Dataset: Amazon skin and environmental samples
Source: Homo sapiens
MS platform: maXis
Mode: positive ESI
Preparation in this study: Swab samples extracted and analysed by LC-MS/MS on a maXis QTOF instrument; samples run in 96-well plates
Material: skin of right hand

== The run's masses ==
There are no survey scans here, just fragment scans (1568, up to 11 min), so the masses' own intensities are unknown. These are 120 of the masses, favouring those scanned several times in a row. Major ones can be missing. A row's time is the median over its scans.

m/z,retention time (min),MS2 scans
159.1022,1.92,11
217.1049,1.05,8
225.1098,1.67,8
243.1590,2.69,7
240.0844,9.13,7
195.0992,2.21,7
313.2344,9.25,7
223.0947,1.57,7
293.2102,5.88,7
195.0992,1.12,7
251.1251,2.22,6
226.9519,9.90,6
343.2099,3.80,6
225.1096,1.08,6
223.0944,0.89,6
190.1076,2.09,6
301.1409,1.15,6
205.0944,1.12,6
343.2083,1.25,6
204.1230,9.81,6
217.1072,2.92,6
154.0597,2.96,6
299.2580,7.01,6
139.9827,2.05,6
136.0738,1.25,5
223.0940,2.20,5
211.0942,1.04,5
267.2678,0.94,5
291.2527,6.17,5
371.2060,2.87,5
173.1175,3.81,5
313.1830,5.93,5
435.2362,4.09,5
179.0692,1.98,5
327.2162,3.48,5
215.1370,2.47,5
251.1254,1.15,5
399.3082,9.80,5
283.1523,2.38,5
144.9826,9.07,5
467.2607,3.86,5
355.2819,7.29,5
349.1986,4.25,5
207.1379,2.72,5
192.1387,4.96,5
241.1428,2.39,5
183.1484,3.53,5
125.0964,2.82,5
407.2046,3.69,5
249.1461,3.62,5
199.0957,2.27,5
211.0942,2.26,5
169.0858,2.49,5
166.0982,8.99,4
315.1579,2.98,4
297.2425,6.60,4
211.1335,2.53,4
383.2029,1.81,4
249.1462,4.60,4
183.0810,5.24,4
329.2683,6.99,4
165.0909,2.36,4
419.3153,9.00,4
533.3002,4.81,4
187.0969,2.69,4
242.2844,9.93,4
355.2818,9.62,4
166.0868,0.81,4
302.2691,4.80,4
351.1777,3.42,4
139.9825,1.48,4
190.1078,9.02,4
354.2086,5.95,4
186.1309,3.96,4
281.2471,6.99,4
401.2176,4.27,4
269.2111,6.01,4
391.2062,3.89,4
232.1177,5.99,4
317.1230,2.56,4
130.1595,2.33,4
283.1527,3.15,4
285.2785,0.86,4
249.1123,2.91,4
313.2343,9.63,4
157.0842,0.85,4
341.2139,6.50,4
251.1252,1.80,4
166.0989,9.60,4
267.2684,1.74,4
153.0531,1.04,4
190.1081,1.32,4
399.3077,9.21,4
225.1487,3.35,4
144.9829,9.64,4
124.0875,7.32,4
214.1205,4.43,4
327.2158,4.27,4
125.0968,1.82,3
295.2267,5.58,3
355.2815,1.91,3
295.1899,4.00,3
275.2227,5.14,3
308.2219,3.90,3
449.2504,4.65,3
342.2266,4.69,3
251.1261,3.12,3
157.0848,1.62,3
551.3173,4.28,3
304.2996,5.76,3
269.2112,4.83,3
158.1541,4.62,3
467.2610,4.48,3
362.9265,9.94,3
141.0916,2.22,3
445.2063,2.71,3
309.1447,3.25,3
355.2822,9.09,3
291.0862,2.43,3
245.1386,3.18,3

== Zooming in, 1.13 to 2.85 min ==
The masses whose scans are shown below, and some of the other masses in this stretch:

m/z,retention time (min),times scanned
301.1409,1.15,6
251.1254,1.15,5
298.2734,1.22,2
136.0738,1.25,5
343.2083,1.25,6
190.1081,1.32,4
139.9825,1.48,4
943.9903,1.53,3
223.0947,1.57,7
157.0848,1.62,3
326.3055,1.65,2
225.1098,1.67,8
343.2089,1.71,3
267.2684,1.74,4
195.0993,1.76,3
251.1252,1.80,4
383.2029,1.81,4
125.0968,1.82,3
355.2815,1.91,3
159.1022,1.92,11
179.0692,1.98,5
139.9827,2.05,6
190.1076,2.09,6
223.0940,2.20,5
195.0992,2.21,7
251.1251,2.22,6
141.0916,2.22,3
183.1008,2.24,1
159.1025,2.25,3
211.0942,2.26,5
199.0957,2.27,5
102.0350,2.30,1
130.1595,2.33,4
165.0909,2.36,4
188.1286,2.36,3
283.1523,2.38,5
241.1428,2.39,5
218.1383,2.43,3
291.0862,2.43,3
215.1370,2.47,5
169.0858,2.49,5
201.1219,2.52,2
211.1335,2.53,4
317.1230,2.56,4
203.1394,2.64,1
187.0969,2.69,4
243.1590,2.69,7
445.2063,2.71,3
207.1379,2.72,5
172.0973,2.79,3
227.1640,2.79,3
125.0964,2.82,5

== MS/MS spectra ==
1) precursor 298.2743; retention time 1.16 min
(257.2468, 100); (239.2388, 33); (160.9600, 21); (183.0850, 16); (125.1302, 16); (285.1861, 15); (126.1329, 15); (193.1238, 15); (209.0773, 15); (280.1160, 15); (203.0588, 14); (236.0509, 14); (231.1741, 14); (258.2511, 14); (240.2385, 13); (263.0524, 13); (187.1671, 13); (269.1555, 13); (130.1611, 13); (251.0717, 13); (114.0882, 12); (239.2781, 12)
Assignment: Composition C18H36NO2+; not identified further. Much of the strong signal is not assigned to this ion.

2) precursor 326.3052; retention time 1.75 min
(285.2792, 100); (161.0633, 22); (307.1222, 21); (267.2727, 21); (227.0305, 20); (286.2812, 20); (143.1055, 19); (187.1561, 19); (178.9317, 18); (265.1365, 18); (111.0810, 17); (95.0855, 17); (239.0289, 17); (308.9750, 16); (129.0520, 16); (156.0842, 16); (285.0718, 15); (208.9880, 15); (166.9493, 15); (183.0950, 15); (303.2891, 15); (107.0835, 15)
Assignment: Assigned ions: 285.2792 C18H37O2+, 111.0810 C7H11O+, 95.0855 C7H11+. Composition C20H40NO2+; not identified further. Much of the strong signal is not assigned to this ion.

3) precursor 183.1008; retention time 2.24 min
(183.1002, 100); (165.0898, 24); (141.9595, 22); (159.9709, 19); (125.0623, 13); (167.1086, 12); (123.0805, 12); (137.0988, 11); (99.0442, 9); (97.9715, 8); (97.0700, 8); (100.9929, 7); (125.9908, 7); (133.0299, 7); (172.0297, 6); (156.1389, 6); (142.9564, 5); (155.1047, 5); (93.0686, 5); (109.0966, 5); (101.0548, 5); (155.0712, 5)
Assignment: Assigned product ions: 155.0712 C8H11O3+, 123.0805 C8H11O+, 99.0442 C5H7O2+. Ion formula probably C10H15O3+.

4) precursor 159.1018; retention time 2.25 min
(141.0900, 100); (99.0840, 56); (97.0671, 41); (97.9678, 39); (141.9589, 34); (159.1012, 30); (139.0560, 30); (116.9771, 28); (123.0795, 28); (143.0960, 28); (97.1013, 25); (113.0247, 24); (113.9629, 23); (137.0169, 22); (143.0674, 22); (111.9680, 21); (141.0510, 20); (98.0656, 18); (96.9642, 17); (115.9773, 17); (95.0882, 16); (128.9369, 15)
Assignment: Fragment formulas: 141.0900 C8H13O2+, 123.0795 C8H11O+, 97.1013 C7H13+. Composition C8H15O3+; not identified further. Much of the strong signal is not assigned to this ion.

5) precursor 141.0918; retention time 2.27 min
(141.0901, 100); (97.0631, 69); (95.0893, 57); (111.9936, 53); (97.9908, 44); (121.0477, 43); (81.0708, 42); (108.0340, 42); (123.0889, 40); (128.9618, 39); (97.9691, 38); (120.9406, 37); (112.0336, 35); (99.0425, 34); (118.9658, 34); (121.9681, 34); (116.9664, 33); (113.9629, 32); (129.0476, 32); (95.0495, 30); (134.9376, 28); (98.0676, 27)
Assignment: Ion formula probably C8H13O2+. Much of the strong signal is not assigned to this ion.

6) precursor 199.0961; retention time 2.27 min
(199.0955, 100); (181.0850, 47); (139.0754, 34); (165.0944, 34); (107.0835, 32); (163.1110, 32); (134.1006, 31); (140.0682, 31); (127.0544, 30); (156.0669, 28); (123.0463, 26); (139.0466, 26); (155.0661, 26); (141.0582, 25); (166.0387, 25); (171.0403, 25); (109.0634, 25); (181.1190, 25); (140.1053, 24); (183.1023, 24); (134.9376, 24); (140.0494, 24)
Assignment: Assigned ions: 181.0850 C10H13O3+, 139.0754 C8H11O2+. Ion formula probably C10H15O4+. Much of the strong signal is not assigned to this ion.

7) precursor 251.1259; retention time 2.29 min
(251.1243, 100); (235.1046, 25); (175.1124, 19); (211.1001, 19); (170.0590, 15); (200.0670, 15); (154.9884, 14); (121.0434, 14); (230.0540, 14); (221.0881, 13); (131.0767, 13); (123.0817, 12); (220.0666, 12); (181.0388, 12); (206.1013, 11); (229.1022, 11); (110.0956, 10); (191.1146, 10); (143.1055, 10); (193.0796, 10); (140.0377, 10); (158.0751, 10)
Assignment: Ion formula probably C12H20NaO4+. A better scan would help confirm this. Much of the strong signal is not assigned to this ion.

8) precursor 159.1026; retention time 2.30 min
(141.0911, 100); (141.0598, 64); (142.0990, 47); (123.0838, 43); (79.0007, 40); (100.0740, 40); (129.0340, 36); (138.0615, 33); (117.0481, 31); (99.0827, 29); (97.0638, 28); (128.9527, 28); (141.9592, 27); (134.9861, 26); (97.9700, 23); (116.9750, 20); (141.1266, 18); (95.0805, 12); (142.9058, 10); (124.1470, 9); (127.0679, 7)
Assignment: Ion formula probably C8H15O3+. A better scan would help confirm this. Much of the strong signal is not assigned to this ion.

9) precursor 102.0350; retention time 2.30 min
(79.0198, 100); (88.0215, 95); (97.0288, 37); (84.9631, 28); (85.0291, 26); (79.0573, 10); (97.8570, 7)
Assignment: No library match. No formula scored well.

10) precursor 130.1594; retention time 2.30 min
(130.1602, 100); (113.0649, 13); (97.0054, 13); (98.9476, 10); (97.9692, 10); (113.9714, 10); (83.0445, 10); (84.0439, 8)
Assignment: Ion formula probably C8H20N+.

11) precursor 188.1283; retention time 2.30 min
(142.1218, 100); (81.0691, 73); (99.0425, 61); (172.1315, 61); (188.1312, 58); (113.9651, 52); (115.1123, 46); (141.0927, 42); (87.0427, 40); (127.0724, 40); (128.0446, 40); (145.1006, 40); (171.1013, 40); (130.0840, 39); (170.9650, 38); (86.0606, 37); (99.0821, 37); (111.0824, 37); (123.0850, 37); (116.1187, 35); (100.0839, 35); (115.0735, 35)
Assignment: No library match. No formula scored well. Mass differences fit NH3 to 171.1013, CH2O2 to 142.1218. By mass alone: 145.1006 C11H13+, 116.1187 C5H14N3+, 115.1123 C7H15O+, 86.0606 C4H8NO+.

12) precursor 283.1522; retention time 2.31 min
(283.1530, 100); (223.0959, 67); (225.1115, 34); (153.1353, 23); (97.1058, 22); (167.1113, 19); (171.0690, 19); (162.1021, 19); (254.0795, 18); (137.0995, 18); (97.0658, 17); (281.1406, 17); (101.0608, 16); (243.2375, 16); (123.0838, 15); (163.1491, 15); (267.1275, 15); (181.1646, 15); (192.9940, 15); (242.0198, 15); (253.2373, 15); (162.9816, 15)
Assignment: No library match. No formula scored well. By mass alone: 162.1021 C9H12N3+, 97.0658 C6H9O+.

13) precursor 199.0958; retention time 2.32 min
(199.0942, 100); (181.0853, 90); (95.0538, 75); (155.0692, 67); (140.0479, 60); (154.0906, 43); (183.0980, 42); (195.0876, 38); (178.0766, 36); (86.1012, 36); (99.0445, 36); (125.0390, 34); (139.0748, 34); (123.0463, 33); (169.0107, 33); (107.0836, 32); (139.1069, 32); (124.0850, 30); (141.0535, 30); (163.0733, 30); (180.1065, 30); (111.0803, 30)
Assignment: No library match. No formula scored well. Mass differences fit H2O to 181.0853, 2 H2O to 163.0733, C2H4O2 to 139.0748. By mass alone: 99.0445 C5H7O2+.

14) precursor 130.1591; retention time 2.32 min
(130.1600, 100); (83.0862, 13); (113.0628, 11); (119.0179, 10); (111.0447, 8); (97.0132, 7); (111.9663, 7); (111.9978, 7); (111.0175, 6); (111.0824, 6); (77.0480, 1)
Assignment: Ion formula probably C8H20N+.

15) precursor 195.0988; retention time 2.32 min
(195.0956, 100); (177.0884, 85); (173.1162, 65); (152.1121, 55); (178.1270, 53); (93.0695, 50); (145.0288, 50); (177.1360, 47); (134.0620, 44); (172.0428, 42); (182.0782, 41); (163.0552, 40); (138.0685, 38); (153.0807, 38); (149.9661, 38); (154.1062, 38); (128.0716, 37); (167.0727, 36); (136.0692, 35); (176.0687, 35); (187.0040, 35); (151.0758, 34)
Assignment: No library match. No formula scored well. Mass differences fit H2O to 177.0884. By mass alone: 128.0716 C6H10NO2+.

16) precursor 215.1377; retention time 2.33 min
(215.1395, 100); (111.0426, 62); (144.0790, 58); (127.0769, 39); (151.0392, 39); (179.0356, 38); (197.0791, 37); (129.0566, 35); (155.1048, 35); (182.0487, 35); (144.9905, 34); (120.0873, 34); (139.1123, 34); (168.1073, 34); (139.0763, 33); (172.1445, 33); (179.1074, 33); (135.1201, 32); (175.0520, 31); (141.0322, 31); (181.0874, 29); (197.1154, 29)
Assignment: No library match. No formula scored well. By mass alone: 139.1123 C9H15O+.

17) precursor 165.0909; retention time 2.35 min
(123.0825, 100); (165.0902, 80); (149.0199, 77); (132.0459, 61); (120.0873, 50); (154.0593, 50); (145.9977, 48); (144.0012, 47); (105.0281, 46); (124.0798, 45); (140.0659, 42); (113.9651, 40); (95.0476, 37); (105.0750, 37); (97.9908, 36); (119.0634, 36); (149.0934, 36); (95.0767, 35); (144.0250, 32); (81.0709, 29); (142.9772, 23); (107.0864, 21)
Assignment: Ion formula probably C10H13O2+. A better scan would help confirm this. Much of the strong signal is not assigned to this ion.

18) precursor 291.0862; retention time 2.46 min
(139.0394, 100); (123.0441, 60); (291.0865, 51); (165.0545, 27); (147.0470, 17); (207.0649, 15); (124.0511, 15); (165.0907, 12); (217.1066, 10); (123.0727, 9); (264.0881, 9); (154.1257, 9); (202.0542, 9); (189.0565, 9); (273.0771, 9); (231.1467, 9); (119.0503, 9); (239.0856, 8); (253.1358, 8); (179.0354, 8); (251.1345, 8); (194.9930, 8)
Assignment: Composition C15H15O6+; not identified further. Estimated probability 1.00. Likely class: Flavonoids.
Candidates for C15H14O6 [M+H]+, with the chance of each:
epicatechin, Oc1cc(O)c2c(c1)OC(c1ccc(O)c(O)c1)C(O)C2 0.24
2-(2,3-dihydroxyphenyl)-3,4-dihydro-2H-chromene-3,5,7-triol, Oc1cc(O)c2c(c1)OC(c1cccc(O)c1O)C(O)C2 0.03
none of these 0.73

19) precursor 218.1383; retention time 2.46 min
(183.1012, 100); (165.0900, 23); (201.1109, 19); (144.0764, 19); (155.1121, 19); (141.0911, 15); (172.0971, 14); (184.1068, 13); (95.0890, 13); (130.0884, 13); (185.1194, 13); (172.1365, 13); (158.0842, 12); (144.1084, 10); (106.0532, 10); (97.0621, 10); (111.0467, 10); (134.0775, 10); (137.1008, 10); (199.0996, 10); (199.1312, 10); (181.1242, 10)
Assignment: Assigned ions: 201.1109 C10H17O4+, 183.1012 C10H15O3+, 172.0971 C8H14NO3+, 165.0900 C10H13O2+, 141.0911 C8H13O2+. Composition C10H20NO4+; not identified further. Estimated probability 1.00.

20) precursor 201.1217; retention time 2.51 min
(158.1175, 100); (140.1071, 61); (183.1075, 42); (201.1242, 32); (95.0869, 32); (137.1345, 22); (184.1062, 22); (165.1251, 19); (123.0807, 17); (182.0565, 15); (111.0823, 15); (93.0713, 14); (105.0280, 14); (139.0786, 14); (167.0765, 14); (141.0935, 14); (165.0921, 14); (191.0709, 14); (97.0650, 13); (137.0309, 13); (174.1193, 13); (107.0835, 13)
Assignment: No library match. No formula scored well.

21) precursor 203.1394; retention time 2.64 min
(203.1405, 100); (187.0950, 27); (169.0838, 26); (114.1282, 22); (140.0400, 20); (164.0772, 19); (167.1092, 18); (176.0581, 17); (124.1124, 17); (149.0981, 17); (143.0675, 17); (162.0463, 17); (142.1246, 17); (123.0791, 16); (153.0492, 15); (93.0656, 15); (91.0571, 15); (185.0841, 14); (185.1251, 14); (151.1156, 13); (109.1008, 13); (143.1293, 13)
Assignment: Ion formula probably C9H19N2O3+. A better scan would help confirm this. Much of the strong signal is not assigned to this ion.

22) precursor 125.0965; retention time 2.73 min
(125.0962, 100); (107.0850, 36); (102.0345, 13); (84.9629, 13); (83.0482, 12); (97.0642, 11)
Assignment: Fragments: 107.0850 C8H11+, 97.0642 C6H9O+, 83.0482 C5H7O+. C8H13O+; most likely C8H12O as [M+H]+. No structure assigned. Estimated probability 0.90.
Candidates for C8H12O [M+H]+, with the chance of each:
2-butylfuran, CCCCc1ccco1 0.25
2,3-Dimethyl-2-cyclohexen-1-one, CC1=C(C)C(=O)CCC1 0.10
4-ethenylcyclohex-2-en-1-ol, C=CC1C=CC(O)CC1 0.05
none of these 0.60

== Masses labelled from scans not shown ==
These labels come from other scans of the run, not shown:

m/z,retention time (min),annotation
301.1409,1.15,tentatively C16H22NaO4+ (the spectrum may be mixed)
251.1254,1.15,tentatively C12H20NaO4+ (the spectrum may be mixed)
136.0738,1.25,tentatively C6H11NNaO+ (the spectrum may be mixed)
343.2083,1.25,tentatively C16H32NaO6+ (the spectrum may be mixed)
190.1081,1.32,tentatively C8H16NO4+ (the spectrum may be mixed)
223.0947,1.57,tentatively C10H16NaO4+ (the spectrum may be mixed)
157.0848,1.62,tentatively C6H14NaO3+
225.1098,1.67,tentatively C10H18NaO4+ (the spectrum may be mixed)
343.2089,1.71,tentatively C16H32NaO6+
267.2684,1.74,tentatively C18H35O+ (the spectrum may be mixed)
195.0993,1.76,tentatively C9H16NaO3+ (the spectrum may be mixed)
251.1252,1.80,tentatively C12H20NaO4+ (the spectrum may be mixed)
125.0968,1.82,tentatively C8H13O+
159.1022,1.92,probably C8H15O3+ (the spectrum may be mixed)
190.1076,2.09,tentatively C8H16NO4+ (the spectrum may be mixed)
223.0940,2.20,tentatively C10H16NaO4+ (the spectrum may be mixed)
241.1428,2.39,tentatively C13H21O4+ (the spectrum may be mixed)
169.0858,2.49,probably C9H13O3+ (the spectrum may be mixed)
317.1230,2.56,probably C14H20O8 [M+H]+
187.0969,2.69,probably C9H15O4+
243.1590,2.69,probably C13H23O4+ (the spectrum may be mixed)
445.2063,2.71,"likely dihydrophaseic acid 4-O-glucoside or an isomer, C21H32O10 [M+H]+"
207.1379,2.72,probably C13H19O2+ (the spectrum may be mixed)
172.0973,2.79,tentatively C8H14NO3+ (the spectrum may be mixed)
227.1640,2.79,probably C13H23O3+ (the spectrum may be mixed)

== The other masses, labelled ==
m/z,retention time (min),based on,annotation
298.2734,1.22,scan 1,probably C18H36NO2+ (the spectrum may be mixed)
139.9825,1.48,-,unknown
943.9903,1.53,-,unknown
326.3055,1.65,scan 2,probably C20H40NO2+ (the spectrum may be mixed)
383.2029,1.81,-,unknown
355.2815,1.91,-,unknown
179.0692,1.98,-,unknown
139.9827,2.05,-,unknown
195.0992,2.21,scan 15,unknown
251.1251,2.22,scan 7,tentatively C12H20NaO4+ (the spectrum may be mixed)
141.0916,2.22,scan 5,tentatively C8H13O2+ (the spectrum may be mixed)
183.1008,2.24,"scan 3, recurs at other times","tentatively C10H15O3+ (perhaps background, or a peak's tail)"
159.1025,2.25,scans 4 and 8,probably C8H15O3+ (the spectrum may be mixed)
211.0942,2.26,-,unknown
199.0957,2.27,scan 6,tentatively C10H15O4+ (the spectrum may be mixed)
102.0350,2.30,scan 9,unknown
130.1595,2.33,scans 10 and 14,tentatively C8H20N+
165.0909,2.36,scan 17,tentatively C10H13O2+ (the spectrum may be mixed)
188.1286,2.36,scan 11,unknown
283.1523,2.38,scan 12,unknown
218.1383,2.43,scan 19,C10H20NO4+
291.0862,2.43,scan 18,C15H15O6+
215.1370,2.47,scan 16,unknown
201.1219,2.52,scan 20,unknown
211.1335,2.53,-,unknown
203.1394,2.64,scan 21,tentatively C9H19N2O3+ (the spectrum may be mixed)
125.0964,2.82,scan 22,probably C8H12O [M+H]+